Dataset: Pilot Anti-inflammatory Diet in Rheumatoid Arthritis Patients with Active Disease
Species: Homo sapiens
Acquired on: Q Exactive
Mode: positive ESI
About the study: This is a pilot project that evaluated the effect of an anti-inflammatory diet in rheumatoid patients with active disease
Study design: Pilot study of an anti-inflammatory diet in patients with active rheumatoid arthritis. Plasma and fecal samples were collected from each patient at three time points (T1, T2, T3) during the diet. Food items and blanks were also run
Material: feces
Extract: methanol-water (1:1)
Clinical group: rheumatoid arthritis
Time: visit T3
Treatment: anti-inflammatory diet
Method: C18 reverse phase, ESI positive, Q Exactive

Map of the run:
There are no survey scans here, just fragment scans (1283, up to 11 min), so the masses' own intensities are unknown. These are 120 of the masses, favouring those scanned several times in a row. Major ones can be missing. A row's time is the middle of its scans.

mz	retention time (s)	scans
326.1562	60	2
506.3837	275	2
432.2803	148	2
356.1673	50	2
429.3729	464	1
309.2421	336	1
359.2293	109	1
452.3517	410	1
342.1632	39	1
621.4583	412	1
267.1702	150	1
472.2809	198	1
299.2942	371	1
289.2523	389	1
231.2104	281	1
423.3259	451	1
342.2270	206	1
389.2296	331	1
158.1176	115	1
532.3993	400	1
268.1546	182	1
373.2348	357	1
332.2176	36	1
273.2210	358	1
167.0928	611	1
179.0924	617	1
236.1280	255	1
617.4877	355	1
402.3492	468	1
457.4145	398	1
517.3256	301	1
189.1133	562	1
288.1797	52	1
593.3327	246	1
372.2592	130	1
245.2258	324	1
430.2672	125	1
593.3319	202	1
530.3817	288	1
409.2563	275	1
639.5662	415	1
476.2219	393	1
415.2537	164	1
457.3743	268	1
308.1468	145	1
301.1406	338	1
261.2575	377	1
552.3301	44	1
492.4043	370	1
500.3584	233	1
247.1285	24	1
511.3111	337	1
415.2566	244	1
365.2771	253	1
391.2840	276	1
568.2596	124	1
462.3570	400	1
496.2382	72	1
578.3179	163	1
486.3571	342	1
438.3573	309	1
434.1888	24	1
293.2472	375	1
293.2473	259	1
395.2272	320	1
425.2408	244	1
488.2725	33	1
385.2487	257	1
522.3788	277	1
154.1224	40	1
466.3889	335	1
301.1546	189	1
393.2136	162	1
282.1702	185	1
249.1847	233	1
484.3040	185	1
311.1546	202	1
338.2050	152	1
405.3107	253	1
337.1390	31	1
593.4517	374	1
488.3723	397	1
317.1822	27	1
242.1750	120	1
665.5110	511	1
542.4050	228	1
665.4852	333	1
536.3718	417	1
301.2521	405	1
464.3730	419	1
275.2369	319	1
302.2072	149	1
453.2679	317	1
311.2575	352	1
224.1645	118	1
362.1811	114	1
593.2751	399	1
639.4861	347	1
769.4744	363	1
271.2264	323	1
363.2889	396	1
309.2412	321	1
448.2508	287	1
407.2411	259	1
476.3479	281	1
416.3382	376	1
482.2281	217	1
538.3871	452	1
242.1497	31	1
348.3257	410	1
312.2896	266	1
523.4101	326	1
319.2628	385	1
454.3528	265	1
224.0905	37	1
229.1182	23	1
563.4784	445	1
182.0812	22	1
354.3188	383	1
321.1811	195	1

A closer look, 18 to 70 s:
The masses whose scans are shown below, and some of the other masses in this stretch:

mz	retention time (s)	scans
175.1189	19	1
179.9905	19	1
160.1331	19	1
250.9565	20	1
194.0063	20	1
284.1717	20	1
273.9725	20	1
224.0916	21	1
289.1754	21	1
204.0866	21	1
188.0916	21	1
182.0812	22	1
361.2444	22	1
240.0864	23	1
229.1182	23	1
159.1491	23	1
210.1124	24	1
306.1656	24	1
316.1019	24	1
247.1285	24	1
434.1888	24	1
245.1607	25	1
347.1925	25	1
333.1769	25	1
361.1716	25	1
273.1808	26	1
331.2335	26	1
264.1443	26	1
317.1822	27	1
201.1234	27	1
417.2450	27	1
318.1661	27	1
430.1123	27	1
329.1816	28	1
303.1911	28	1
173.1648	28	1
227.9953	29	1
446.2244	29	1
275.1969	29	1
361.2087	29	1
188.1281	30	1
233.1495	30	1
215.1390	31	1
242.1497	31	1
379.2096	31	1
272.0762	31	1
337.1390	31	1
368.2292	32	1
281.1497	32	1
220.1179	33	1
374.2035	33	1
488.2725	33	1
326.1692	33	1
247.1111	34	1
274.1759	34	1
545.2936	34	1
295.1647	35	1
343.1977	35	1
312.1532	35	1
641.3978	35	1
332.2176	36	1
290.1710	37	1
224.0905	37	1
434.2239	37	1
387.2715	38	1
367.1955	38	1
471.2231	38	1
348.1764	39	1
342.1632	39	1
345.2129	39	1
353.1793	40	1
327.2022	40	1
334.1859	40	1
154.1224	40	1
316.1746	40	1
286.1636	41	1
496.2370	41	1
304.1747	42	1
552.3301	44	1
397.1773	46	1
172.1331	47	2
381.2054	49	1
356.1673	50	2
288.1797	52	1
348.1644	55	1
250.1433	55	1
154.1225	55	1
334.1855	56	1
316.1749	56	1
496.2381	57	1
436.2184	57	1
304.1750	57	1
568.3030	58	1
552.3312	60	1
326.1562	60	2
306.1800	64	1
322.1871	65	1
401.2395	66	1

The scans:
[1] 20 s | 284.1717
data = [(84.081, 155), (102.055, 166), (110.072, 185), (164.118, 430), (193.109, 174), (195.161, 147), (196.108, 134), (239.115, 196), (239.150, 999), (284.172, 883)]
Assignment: Tentative composition C12H22N5O3+.
Peak formulas, by exact mass: 84.081 C5H10N+; 102.055 C4H8NO2+; 110.072 C5H8N3+; 164.118 C9H14N3+; 193.109 C9H13N4O+; 195.161 C10H19N4+; 196.108 C9H14N3O2+; 239.150 C11H19N4O2+; 284.172 C12H22N5O3+ (precursor)

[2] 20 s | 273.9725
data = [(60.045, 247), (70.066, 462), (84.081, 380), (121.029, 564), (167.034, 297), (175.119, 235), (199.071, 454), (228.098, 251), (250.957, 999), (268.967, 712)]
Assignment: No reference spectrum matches. No confident formula. Fragments with one fitting formula: 70.066 C4H8N+. Possible markers: 70.066 (proline immonium).

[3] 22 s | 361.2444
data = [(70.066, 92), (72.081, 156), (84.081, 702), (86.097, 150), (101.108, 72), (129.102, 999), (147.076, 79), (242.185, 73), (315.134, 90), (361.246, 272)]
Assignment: Tentatively Leu-Lys-Thr, CC(C)CC(N)C(=O)NC(CCCCN)C(=O)NC(C(=O)O)C(C)O or a related isomer (C16H32N4O5, [M+H]+).
Peak formulas, by exact mass: 70.066 C4H8N+; 72.081 C4H10N+; 84.081 C5H10N+; 86.097 C5H12N+; 101.108 C5H13N2+; 129.102 C6H13N2O+; 147.076 C5H11N2O3+; 361.246 C16H33N4O5+ (precursor)

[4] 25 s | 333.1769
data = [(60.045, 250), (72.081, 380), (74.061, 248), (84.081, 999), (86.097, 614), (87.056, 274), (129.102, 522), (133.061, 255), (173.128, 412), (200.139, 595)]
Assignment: C13H25N4O6+; most likely C13H24N4O6 as [M+H]+. No structure assigned.
Peak formulas, by exact mass: 60.045 C2H6NO+; 72.081 C4H10N+; 74.061 C3H8NO+; 84.081 C5H10N+; 86.097 C5H12N+; 87.056 C3H7N2O+; 129.102 C6H13N2O+; 133.061 C4H9N2O3+; 173.128 C8H17N2O2+; 200.139 C9H18N3O2+

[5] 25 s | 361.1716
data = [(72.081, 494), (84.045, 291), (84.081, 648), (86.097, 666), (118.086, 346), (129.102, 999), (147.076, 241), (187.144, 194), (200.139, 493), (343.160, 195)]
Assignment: C14H25N4O7+; most likely C14H24N4O7 as [M+H]+. No structure assigned.
Peak formulas, by exact mass: 72.081 C4H10N+; 84.045 C4H6NO+; 84.081 C5H10N+; 86.097 C5H12N+; 118.086 C5H12NO2+; 129.102 C6H13N2O+; 147.076 C5H11N2O3+; 187.144 C9H19N2O2+; 200.139 C9H18N3O2+

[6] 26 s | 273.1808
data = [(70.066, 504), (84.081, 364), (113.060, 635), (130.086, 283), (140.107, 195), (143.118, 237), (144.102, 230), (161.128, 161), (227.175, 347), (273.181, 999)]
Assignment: C13H25N2O4+; most likely C13H24N2O4 as [M+H]+. No structure assigned. Likely class: Carboxylic acids and derivatives.
Peak formulas, by exact mass: 70.066 C4H8N+; 84.081 C5H10N+; 113.060 C6H9O2+; 130.086 C6H12NO2+; 140.107 C8H14NO+; 143.118 C7H15N2O+; 144.102 C7H14NO2+; 161.128 C7H17N2O2+; 227.175 C12H23N2O2+; 273.181 C13H25N2O4+ (precursor)
Ranked candidates for C13H24N2O4 [M+H]+: 0.19 CC(=CC(=O)NCCCC(C(=O)O)N(C)C)CCO (in silico); 0.81 none of these

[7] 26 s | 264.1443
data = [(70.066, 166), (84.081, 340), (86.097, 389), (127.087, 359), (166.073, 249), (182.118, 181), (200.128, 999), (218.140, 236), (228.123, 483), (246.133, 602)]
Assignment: C11H22NO6+; most likely C11H21NO6 as [M+H]+. No structure assigned. Likely class: Carboxylic acids and derivatives.
Peak formulas, by exact mass: 70.066 C4H8N+; 84.081 C5H10N+; 86.097 C5H12N+; 182.118 C10H16NO2+; 200.128 C10H18NO3+; 228.123 C11H18NO4+; 246.133 C11H20NO5+
Ranked candidates for C11H21NO6 [M+H]+: 0.42 CC(C)CC(NCC(=O)C(O)C(O)CO)C(=O)O; 0.06 CC(C)CC(NCC1(O)OCC(O)C1O)C(=O)O (in silico); 0.04 CCC(C)C(NCC(=O)C(O)C(O)CO)C(=O)O; 0.48 none of these

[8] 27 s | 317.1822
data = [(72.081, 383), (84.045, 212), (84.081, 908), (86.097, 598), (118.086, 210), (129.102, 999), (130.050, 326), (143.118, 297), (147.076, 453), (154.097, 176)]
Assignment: C13H25N4O5+; most likely C13H24N4O5 as [M+H]+. No structure assigned.
Peak formulas, by exact mass: 72.081 C4H10N+; 84.045 C4H6NO+; 84.081 C5H10N+; 86.097 C5H12N+; 118.086 C5H12NO2+; 129.102 C6H13N2O+; 130.050 C5H8NO3+; 143.118 C7H15N2O+; 147.076 C5H11N2O3+; 154.097 C7H12N3O+
Ranked candidates for C13H24N4O5 [M+H]+: 0.09 Gly-Ile-Gln, CCC(C)C(NC(=O)CN)C(=O)NC(CCC(N)=O)C(=O)O; 0.05 Gly-Leu-Gln, CC(C)CC(NC(=O)CN)C(=O)NC(CCC(N)=O)C(=O)O; 0.04 Leu-Ala-Asn, CC(C)CC(N)C(=O)NC(C)C(=O)NC(CC(N)=O)C(=O)O; 0.82 none of these

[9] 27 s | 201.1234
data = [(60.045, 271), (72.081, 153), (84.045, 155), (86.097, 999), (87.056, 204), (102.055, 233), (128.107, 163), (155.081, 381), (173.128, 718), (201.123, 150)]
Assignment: Ion formula C9H17N2O3+; adduct and structure open. Likely class: Carboxylic acids and derivatives. May be an in-source fragment.
Peak formulas, by exact mass: 60.045 C2H6NO+; 72.081 C4H10N+; 84.045 C4H6NO+; 86.097 C5H12N+; 87.056 C3H7N2O+; 102.055 C4H8NO2+; 128.107 C7H14NO+; 155.081 C7H11N2O2+; 173.128 C8H17N2O2+; 201.123 C9H17N2O3+ (precursor)

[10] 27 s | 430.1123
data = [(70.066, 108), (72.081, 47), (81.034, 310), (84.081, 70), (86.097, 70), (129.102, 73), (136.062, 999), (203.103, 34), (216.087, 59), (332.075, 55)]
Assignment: Tentative composition C15H21N5O8P+.
Peak formulas, by exact mass: 70.066 C4H8N+; 72.081 C4H10N+; 81.034 C5H5O+; 84.081 C5H10N+; 86.097 C5H12N+; 129.102 C6H13N2O+; 136.062 C5H6N5+; 216.087 C9H14NO5+; 332.075 C10H15N5O6P+

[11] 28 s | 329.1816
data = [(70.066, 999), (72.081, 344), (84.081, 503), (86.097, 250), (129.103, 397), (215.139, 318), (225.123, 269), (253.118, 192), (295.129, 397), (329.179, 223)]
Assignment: C14H25N4O5+; most likely C14H24N4O5 as [M+H]+. No structure assigned.
Peak formulas, by exact mass: 70.066 C4H8N+; 72.081 C4H10N+; 84.081 C5H10N+; 86.097 C5H12N+; 129.103 C6H13N2O+; 215.139 C10H19N2O3+; 225.123 C11H17N2O3+; 253.118 C12H17N2O4+; 329.179 C14H25N4O5+ (precursor)
Ranked candidates for C14H24N4O5 [M+H]+: 0.18 Asn-Pro-Val, CC(C)C(NC(=O)C1CCCN1C(=O)C(N)CC(N)=O)C(=O)O; 0.13 Pro-Asn-Val, CC(C)C(NC(=O)C(CC(N)=O)NC(=O)C1CCCN1)C(=O)O; 0.69 none of these

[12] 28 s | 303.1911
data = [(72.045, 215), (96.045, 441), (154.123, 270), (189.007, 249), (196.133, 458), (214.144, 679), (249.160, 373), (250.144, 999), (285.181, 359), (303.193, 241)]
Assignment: Ion formula C14H27N2O5+; adduct and structure open.
Peak formulas, by exact mass: 72.045 C3H6NO+; 96.045 C5H6NO+; 154.123 C9H16NO+; 196.133 C11H18NO2+; 214.144 C11H20NO3+; 249.160 C14H21N2O2+; 250.144 C14H20NO3+; 285.181 C14H25N2O4+; 303.193 C14H27N2O5+ (precursor)

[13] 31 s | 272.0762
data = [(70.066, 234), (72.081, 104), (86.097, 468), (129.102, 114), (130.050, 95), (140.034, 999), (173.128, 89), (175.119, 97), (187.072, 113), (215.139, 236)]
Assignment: C11H14NO7+; most likely C11H13NO7 as [M+H]+. No structure assigned.
Peak formulas, by exact mass: 70.066 C4H8N+; 72.081 C4H10N+; 130.050 C5H8NO3+; 140.034 C6H6NO3+

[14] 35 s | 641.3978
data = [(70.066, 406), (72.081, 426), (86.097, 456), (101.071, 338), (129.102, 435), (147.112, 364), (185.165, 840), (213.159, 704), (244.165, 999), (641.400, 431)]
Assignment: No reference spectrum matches. No confident formula. Fragments with one fitting formula: 129.102 C6H13N2O+, 101.071 C4H9N2O+, 86.097 C5H12N+, 72.081 C4H10N+, 70.066 C4H8N+. Possible markers: 86.097 (leucine or isoleucine immonium), 70.066 (proline immonium).

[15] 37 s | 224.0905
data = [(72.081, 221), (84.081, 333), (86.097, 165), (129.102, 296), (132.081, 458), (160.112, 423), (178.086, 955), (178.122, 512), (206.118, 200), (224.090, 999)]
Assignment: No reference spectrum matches. No confident formula. Precursor loses CH2O2 to 178.086. Fragments with one fitting formula: 132.081 C9H10N+, 86.097 C5H12N+, 84.081 C5H10N+, 72.081 C4H10N+. Possible markers: 86.097 (leucine or isoleucine immonium), 84.081 (lysine or pipecolate immonium).

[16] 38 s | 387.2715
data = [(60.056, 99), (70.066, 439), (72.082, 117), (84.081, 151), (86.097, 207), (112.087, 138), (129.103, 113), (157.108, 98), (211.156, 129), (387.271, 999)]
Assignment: C17H35N6O4+; most likely C17H34N6O4 as [M+H]+. No structure assigned. Likely class: Polypeptides.
Peak formulas, by exact mass: 70.066 C4H8N+; 72.082 C4H10N+; 84.081 C5H10N+; 86.097 C5H12N+; 112.087 C5H10N3+; 129.103 C6H13N2O+; 157.108 C6H13N4O+; 211.156 C10H19N4O+; 387.271 C17H35N6O4+ (precursor)

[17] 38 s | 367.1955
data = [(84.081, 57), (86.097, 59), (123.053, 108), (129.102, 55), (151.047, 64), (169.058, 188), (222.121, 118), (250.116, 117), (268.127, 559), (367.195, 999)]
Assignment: C15H28N4NaO5+; most likely C15H28N4O5 as [M+Na]+. No structure assigned.
Peak formulas, by exact mass: 84.081 C5H10N+; 86.097 C5H12N+; 123.053 C4H8N2NaO+; 129.102 C6H13N2O+; 151.047 C5H8N2NaO2+; 169.058 C5H10N2NaO3+; 222.121 C9H17N3NaO2+; 250.116 C10H17N3NaO3+; 268.127 C10H19N3NaO4+; 367.195 C15H28N4NaO5+ (precursor)
Ranked candidates for C15H28N4O5 [M+Na]+: 0.06 Gln-Val-Val, CC(C)C(NC(=O)C(NC(=O)C(N)CCC(N)=O)C(C)C)C(=O)O; 0.04 Val-Gln-Val, CC(C)C(N)C(=O)NC(CCC(N)=O)C(=O)NC(C(=O)O)C(C)C; 0.90 none of these

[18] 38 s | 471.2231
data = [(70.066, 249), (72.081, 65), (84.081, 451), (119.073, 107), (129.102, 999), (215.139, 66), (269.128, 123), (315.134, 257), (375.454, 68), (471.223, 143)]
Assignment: C24H31N4O6+; most likely C24H30N4O6 as [M+H]+. No structure assigned. Likely class: Carboxylic acids and derivatives.
Peak formulas, by exact mass: 70.066 C4H8N+; 72.081 C4H10N+; 84.081 C5H10N+; 119.073 C8H9N+•; 129.102 C6H13N2O+; 215.139 C10H19N2O3+; 269.128 C16H17N2O2+; 315.134 C17H19N2O4+; 471.223 C24H31N4O6+ (precursor)

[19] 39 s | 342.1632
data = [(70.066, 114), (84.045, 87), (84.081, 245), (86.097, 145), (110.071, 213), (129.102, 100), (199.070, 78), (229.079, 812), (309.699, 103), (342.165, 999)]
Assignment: Tentative composition C13H25N3NaO6+. Another ion of the same compound would help confirm this.
Peak formulas, by exact mass: 70.066 C4H8N+; 84.045 C4H6NO+; 84.081 C5H10N+; 86.097 C5H12N+; 110.071 C5H8N3+; 129.102 C6H13N2O+; 199.070 C6H12N2NaO4+; 229.079 C7H14N2NaO5+; 342.165 C13H25N3NaO6+ (precursor)

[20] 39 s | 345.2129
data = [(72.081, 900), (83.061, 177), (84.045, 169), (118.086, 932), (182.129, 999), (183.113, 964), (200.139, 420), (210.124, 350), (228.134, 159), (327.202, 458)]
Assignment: Elutes with scan 17, and the two masses fit one molecule, C15H28N4O5, as [M+Na]+ there and [M+H]+ here. Tentatively Gln-Val-Val, CC(C)C(NC(=O)C(NC(=O)C(N)CCC(N)=O)C(C)C)C(=O)O or a related isomer (C15H28N4O5, [M+H]+).
Peak formulas, by exact mass: 72.081 C4H10N+; 83.061 C4H7N2+; 84.045 C4H6NO+; 118.086 C5H12NO2+; 182.129 C9H16N3O+; 183.113 C9H15N2O2+; 200.139 C9H18N3O2+; 210.124 C10H16N3O2+; 228.134 C10H18N3O3+; 327.202 C15H27N4O4+
Ranked candidates for C15H28N4O5 [M+H]+: 0.39 Gln-Val-Val, CC(C)C(NC(=O)C(NC(=O)C(N)CCC(N)=O)C(C)C)C(=O)O; 0.61 none of these

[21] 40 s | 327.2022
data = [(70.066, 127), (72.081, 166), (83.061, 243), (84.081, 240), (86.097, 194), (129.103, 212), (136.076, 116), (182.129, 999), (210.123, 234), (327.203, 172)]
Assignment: Appears at about the same time as scan 20, and the two masses fit one molecule, C15H28N4O5, as [M+H]+ there and [M+H-H2O]+ here. That would make the ion C15H27N4O4+.
Peak formulas, by exact mass: 70.066 C4H8N+; 72.081 C4H10N+; 83.061 C4H7N2+; 84.081 C5H10N+; 86.097 C5H12N+; 129.103 C6H13N2O+; 136.076 C8H10NO+; 182.129 C9H16N3O+; 210.123 C10H16N3O2+; 327.203 C15H27N4O4+ (precursor)

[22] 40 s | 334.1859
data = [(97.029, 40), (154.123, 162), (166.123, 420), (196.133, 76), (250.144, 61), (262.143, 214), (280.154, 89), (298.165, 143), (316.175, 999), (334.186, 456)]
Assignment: C15H28NO7+; most likely C15H27NO7 as [M+H]+. No structure assigned.
Peak formulas, by exact mass: 97.029 C5H5O2+; 154.123 C9H16NO+; 166.123 C10H16NO+; 196.133 C11H18NO2+; 250.144 C14H20NO3+; 262.143 C15H20NO3+; 280.154 C15H22NO4+; 298.165 C15H24NO5+; 316.175 C15H26NO6+; 334.186 C15H28NO7+ (precursor)

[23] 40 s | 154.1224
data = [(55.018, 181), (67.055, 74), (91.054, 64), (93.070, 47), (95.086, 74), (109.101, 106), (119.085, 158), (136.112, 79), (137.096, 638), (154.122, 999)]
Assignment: Ion formula C9H16NO+; adduct and structure open.
Peak formulas, by exact mass: 55.018 C3H3O+; 67.055 C5H7+; 91.054 C7H7+; 93.070 C7H9+; 95.086 C7H11+; 109.101 C8H13+; 119.085 C9H11+; 136.112 C9H14N+; 137.096 C9H13O+; 154.122 C9H16NO+ (precursor)

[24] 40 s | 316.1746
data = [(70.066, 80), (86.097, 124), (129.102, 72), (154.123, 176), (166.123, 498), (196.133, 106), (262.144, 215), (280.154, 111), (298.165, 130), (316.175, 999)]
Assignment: Ion formula C15H26NO6+; adduct and structure open.
Peak formulas, by exact mass: 70.066 C4H8N+; 86.097 C5H12N+; 154.123 C9H16NO+; 166.123 C10H16NO+; 196.133 C11H18NO2+; 262.144 C15H20NO3+; 280.154 C15H22NO4+; 298.165 C15H24NO5+; 316.175 C15H26NO6+ (precursor)

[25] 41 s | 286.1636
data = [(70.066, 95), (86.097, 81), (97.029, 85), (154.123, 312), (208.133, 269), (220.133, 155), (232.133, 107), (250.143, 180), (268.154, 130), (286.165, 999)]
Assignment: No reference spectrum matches. Candidate ion formulas, none certain: C14H24NO5+ 0.89. Top candidate: [M+H]+ of C14H23NO5. If C14H24NO5+: assigned product ions: 268.154 C14H22NO4+, 250.143 C14H20NO3+, 232.133 C14H18NO2+, 220.133 C13H18NO2+, 208.133 C12H18NO2+, 154.123 C9H16NO+, 97.029 C5H5O2+, 86.097 C5H12N+, 70.066 C4H8N+. Precursor loses H2O to 268.154, 2 H2O to 250.143, 3 H2O to 232.133, C5H8O4 to 154.123.

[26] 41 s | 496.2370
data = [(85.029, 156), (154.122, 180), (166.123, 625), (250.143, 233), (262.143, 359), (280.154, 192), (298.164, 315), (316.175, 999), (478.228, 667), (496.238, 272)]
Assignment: C21H38NO12+; most likely C21H37NO12 as [M+H]+. No structure assigned. Likely class: Organooxygen compounds.
Peak formulas, by exact mass: 85.029 C4H5O2+; 154.122 C9H16NO+; 166.123 C10H16NO+; 298.164 C15H24NO5+; 316.175 C15H26NO6+; 478.228 C21H36NO11+; 496.238 C21H38NO12+ (precursor)

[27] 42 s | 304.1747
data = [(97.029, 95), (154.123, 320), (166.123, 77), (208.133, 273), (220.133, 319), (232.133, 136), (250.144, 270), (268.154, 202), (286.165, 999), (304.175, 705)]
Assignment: C14H26NO6+; most likely C14H25NO6 as [M+H]+. No structure assigned.
Peak formulas, by exact mass: 97.029 C5H5O2+; 154.123 C9H16NO+; 166.123 C10H16NO+; 208.133 C12H18NO2+; 220.133 C13H18NO2+; 232.133 C14H18NO2+; 250.144 C14H20NO3+; 268.154 C14H22NO4+; 286.165 C14H24NO5+; 304.175 C14H26NO6+ (precursor)
Ranked candidates for C14H25NO6 [M+H]+: 0.14 O=C(O)CC1(CNCC2(O)OCC(O)C2O)CCCCC1 (in silico); 0.03 CC(C)CC1CC(=O)N(CC2(O)OCC(O)C(O)C2O)C1; 0.83 none of these

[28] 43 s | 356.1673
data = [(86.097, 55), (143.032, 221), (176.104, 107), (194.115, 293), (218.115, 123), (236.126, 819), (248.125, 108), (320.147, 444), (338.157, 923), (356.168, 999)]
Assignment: C15H27NNaO7+; most likely C15H27NO7 as [M+Na]+. No structure assigned.
Peak formulas, by exact mass: 86.097 C5H12N+; 143.032 C4H8NaO4+; 176.104 C9H15NNaO+; 194.115 C9H17NNaO2+; 218.115 C11H17NNaO2+; 236.126 C11H19NNaO3+; 248.125 C12H19NNaO3+; 338.157 C15H25NNaO6+; 356.168 C15H27NNaO7+ (precursor)

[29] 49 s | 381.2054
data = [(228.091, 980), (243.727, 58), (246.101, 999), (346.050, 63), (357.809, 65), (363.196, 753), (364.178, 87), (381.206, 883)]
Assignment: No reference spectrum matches. Candidate ion formulas, none certain: C19H30ClN4O2+ 0.28. Precursor loses H2O to 363.196.

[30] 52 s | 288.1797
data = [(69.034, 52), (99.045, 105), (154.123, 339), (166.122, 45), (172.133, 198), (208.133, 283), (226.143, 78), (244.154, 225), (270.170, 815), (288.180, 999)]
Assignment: C14H26NO5+; most likely C14H25NO5 as [M+H]+. No structure assigned.
Peak formulas, by exact mass: 69.034 C4H5O+; 99.045 C5H7O2+; 154.123 C9H16NO+; 166.122 C10H16NO+; 172.133 C9H18NO2+; 208.133 C12H18NO2+; 244.154 C12H22NO4+; 270.170 C14H24NO4+; 288.180 C14H26NO5+ (precursor)

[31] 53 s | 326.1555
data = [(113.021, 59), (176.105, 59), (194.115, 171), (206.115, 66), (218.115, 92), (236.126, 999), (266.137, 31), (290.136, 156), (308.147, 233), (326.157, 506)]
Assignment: C14H25NNaO6+; most likely C14H25NO6 as [M+Na]+. No structure assigned.
Peak formulas, by exact mass: 113.021 C3H6NaO3+; 176.105 C9H15NNaO+; 194.115 C9H17NNaO2+; 206.115 C10H17NNaO2+; 218.115 C11H17NNaO2+; 236.126 C11H19NNaO3+; 308.147 C14H23NNaO5+; 326.157 C14H25NNaO6+ (precursor)
Ranked candidates for C14H25NO6 [M+Na]+: 0.29 CC(C)CC1CC(=O)N(CC2(O)OCC(O)C(O)C2O)C1; 0.71 none of these

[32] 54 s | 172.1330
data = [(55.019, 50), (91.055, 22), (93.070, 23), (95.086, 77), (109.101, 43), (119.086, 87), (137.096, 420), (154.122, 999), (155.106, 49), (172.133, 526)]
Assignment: gabapentin, C9H17NO2, [M+H]+, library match (level 2). SMILES C1CCCCC1(CN)CC(=O)O. Compound class: Organic acids and derivatives > Carboxylic acids and derivatives.
Peak formulas, by exact mass: 55.019 C3H3O+; 91.055 C7H7+; 93.070 C7H9+; 95.086 C7H11+; 109.101 C8H13+; 119.086 C9H11+; 137.096 C9H13O+; 154.122 C9H16NO+; 155.106 C9H15O2+; 172.133 C9H18NO2+ (precursor)

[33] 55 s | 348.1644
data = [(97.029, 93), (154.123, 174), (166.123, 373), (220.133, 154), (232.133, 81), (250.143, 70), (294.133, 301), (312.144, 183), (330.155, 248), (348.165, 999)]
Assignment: Ion formula C15H26NO8+; adduct and structure open.
Peak formulas, by exact mass: 97.029 C5H5O2+; 154.123 C9H16NO+; 166.123 C10H16NO+; 220.133 C13H18NO2+; 232.133 C14H18NO2+; 294.133 C15H20NO5+; 312.144 C15H22NO6+; 330.155 C15H24NO7+; 348.165 C15H26NO8+ (precursor)

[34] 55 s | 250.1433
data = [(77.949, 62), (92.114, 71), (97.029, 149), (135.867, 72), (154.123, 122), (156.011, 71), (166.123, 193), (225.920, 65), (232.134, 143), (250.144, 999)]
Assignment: Tentative composition C14H20NO3+.
Peak formulas, by exact mass: 97.029 C5H5O2+; 154.123 C9H16NO+; 166.123 C10H16NO+; 232.134 C14H18NO2+; 250.144 C14H20NO3+ (precursor)

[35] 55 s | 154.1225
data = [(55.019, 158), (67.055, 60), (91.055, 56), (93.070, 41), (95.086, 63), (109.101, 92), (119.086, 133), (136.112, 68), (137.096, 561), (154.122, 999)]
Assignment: Ion formula C9H16NO+; adduct and structure open.
Peak formulas, by exact mass: 55.019 C3H3O+; 67.055 C5H7+; 91.055 C7H7+; 93.070 C7H9+; 95.086 C7H11+; 109.101 C8H13+; 119.086 C9H11+; 136.112 C9H14N+; 137.096 C9H13O+; 154.122 C9H16NO+ (precursor)

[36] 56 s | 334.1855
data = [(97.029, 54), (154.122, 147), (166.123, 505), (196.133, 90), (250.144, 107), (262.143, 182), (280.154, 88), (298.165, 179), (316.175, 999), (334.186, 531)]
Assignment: C15H28NO7+; most likely C15H27NO7 as [M+H]+. No structure assigned.
Peak formulas, by exact mass: 97.029 C5H5O2+; 154.122 C9H16NO+; 166.123 C10H16NO+; 196.133 C11H18NO2+; 250.144 C14H20NO3+; 262.143 C15H20NO3+; 280.154 C15H22NO4+; 298.165 C15H24NO5+; 316.175 C15H26NO6+; 334.186 C15H28NO7+ (precursor)

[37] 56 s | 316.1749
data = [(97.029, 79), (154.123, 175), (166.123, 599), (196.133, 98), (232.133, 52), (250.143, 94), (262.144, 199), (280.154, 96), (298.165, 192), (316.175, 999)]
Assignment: Ion formula C15H26NO6+; adduct and structure open.
Peak formulas, by exact mass: 97.029 C5H5O2+; 154.123 C9H16NO+; 166.123 C10H16NO+; 196.133 C11H18NO2+; 232.133 C14H18NO2+; 250.143 C14H20NO3+; 262.144 C15H20NO3+; 280.154 C15H22NO4+; 298.165 C15H24NO5+; 316.175 C15H26NO6+ (precursor)

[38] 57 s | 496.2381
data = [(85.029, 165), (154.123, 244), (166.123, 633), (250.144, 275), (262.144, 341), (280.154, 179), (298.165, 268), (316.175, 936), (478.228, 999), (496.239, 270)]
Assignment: C21H38NO12+; most likely C21H37NO12 as [M+H]+. No structure assigned. Likely class: Organooxygen compounds.
Peak formulas, by exact mass: 85.029 C4H5O2+; 154.123 C9H16NO+; 166.123 C10H16NO+; 250.144 C14H20NO3+; 262.144 C15H20NO3+; 298.165 C15H24NO5+; 316.175 C15H26NO6+; 478.228 C21H36NO11+; 496.239 C21H38NO12+ (precursor)

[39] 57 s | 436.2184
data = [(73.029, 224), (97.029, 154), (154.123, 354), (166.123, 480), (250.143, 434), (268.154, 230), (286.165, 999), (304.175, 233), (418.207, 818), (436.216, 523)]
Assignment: C19H34NO10+; most likely C19H33NO10 as [M+H]+. No structure assigned.
Peak formulas, by exact mass: 73.029 C3H5O2+; 97.029 C5H5O2+; 154.123 C9H16NO+; 166.123 C10H16NO+; 268.154 C14H22NO4+; 286.165 C14H24NO5+; 304.175 C14H26NO6+; 418.207 C19H32NO9+; 436.216 C19H34NO10+ (precursor)

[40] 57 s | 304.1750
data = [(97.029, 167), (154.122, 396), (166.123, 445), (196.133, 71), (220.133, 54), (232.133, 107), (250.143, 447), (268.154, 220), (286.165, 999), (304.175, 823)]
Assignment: Appears at about the same time as scan 31, and together they fit one molecule, C14H25NO6, as [M+Na]+ there and [M+H]+ here. That would make the ion C14H26NO6+.
Peak formulas, by exact mass: 97.029 C5H5O2+; 154.122 C9H16NO+; 166.123 C10H16NO+; 196.133 C11H18NO2+; 220.133 C13H18NO2+; 232.133 C14H18NO2+; 250.143 C14H20NO3+; 268.154 C14H22NO4+; 286.165 C14H24NO5+; 304.175 C14H26NO6+ (precursor)

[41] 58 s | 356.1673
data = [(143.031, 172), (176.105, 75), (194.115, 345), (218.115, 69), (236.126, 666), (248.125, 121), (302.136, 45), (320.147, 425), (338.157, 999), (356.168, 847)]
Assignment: C15H27NNaO7+; most likely C15H27NO7 as [M+Na]+. No structure assigned.
Peak formulas, by exact mass: 143.031 C4H8NaO4+; 176.105 C9H15NNaO+; 194.115 C9H17NNaO2+; 218.115 C11H17NNaO2+; 236.126 C11H19NNaO3+; 248.125 C12H19NNaO3+; 338.157 C15H25NNaO6+; 356.168 C15H27NNaO7+ (precursor)

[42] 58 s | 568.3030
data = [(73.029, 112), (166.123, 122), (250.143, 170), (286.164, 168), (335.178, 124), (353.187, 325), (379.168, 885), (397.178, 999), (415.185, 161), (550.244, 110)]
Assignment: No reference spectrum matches. No confident formula. Fragments with one fitting formula: 166.123 C10H16NO+, 73.029 C3H5O2+.

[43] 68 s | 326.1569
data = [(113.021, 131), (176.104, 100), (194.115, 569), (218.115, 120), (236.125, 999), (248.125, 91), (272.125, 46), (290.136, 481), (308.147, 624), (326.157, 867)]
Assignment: C14H25NNaO6+; most likely C14H25NO6 as [M+Na]+. No structure assigned.
Peak formulas, by exact mass: 113.021 C3H6NaO3+; 176.104 C9H15NNaO+; 194.115 C9H17NNaO2+; 218.115 C11H17NNaO2+; 236.125 C11H19NNaO3+; 248.125 C12H19NNaO3+; 308.147 C14H23NNaO5+; 326.157 C14H25NNaO6+ (precursor)
Ranked candidates for C14H25NO6 [M+Na]+: 0.29 CC(C)CC1CC(=O)N(CC2(O)OCC(O)C(O)C2O)C1; 0.71 none of these

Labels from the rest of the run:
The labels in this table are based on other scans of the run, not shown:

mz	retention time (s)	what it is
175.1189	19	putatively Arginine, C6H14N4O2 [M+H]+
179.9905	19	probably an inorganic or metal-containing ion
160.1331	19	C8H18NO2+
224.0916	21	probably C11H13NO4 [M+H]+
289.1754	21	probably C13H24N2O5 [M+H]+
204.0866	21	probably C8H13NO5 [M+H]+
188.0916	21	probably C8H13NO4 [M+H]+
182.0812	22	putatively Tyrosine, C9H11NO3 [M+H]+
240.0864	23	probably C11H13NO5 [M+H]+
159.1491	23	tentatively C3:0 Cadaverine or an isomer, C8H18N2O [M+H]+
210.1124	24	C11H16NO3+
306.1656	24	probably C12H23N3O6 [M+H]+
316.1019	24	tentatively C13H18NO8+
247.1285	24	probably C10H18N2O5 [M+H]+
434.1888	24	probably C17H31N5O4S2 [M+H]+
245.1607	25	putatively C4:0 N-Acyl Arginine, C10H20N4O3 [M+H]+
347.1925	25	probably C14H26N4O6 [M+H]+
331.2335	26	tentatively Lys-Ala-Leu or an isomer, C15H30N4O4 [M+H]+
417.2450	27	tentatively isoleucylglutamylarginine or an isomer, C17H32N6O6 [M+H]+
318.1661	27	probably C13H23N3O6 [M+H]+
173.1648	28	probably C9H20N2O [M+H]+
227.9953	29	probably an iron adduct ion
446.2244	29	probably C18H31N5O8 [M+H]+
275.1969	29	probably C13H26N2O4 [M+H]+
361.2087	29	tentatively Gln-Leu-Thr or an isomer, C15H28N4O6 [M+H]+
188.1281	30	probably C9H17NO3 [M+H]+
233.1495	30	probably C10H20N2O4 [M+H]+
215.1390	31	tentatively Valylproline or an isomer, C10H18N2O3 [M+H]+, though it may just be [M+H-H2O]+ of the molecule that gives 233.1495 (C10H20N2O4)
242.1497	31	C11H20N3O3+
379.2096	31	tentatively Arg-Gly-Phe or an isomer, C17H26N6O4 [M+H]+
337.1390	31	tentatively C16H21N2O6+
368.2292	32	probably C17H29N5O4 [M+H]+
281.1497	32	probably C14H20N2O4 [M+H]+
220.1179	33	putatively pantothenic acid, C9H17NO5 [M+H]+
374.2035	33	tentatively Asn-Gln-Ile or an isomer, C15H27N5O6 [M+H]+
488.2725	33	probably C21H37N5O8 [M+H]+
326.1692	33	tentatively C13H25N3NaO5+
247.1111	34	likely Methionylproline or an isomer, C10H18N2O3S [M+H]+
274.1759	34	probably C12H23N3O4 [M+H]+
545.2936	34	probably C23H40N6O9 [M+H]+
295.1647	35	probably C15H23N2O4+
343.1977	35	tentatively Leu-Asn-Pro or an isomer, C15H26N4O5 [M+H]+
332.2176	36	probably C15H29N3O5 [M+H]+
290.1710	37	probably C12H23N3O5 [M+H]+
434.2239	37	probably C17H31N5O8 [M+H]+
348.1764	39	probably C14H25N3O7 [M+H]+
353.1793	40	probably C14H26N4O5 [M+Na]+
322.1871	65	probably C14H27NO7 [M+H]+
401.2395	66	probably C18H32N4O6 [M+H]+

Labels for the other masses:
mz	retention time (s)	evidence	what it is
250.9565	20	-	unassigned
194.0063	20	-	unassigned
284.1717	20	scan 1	tentatively C12H22N5O3+
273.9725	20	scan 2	unassigned
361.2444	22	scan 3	tentatively Leu-Lys-Thr or an isomer, C16H32N4O5 [M+H]+
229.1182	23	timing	probably [M+H-H2O]+ of the molecule that gives 247.1285 (C10H18N2O5)
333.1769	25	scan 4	probably C13H24N4O6 [M+H]+
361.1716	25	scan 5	probably C14H24N4O7 [M+H]+
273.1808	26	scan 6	probably C13H24N2O4 [M+H]+
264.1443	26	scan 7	probably C11H21NO6 [M+H]+
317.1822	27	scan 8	probably C13H24N4O5 [M+H]+
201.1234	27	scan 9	C9H17N2O3+
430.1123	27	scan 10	tentatively C15H21N5O8P+
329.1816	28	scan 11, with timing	probably [M+H-H2O]+ of the molecule that gives 347.1925 (C14H26N4O6)
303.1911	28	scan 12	C14H27N2O5+
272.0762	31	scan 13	probably C11H13NO7 [M+H]+
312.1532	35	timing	probably [M+Na]+ of the molecule that gives 290.1710 (C12H23N3O5)
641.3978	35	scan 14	unassigned
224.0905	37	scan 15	unassigned
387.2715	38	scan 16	probably C17H34N6O4 [M+H]+
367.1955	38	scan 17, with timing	probably [M+Na]+ of the molecule that gives 345.2129 (tentatively Gln-Val-Val or an isomer)
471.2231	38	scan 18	probably C24H30N4O6 [M+H]+
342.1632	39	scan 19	tentatively C13H25N3NaO6+
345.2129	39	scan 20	tentatively Gln-Val-Val or an isomer, C15H28N4O5 [M+H]+
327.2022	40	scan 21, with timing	probably [M+H-H2O]+ of the molecule that gives 345.2129 (tentatively Gln-Val-Val or an isomer)
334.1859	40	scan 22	probably C15H27NO7 [M+H]+
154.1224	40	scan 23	C9H16NO+
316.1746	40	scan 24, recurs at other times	C15H26NO6+ (perhaps background, or a peak's tail)
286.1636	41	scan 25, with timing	probably [M+H-H2O]+ of the molecule that gives 304.1747 (C14H25NO6)
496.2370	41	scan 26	probably C21H37NO12 [M+H]+
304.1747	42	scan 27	probably C14H25NO6 [M+H]+
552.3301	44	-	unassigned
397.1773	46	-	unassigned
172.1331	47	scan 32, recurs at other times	putatively gabapentin, C9H17NO2 [M+H]+ (perhaps background, or a peak's tail)
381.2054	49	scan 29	unassigned
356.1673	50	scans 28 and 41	probably C15H27NO7 [M+Na]+
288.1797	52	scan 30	probably C14H25NO5 [M+H]+
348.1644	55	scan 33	C15H26NO8+
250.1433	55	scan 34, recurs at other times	tentatively C14H20NO3+ (perhaps background, or a peak's tail)
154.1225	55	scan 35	C9H16NO+
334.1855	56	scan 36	probably C15H27NO7 [M+H]+
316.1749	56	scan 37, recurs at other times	C15H26NO6+ (perhaps background, or a peak's tail)
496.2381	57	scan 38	probably C21H37NO12 [M+H]+
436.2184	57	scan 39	probably C19H33NO10 [M+H]+
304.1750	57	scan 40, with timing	probably [M+H]+ of the molecule that gives 326.1562 (C14H25NO6)
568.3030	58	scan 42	unassigned
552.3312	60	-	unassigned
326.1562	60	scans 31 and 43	probably C14H25NO6 [M+Na]+
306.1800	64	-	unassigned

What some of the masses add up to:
- At 24 s, 2 masses probably come from one molecule, C10H18N2O5: 247.1285 [M+H]+ and 229.1182 [M+H-H2O]+.
- At 25 s, 2 masses probably come from one molecule, C14H26N4O6: 347.1925 [M+H]+ and 329.1816 [M+H-H2O]+.
- At 37 s, 2 masses probably come from one molecule, C12H23N3O5: 290.1710 [M+H]+ and 312.1532 [M+Na]+.
- At 39 s, 3 masses probably come from one molecule, tentatively Gln-Val-Val or an isomer (C15H28N4O5): 345.2129 [M+H]+, 367.1955 [M+Na]+ and 327.2022 [M+H-H2O]+.
- At 42 s, 2 masses probably come from one molecule, C14H25NO6: 304.1747 [M+H]+ and 286.1636 [M+H-H2O]+.
- At 60 s, 2 masses probably come from one molecule, C14H25NO6: 326.1562 [M+Na]+ and 304.1750 [M+H]+.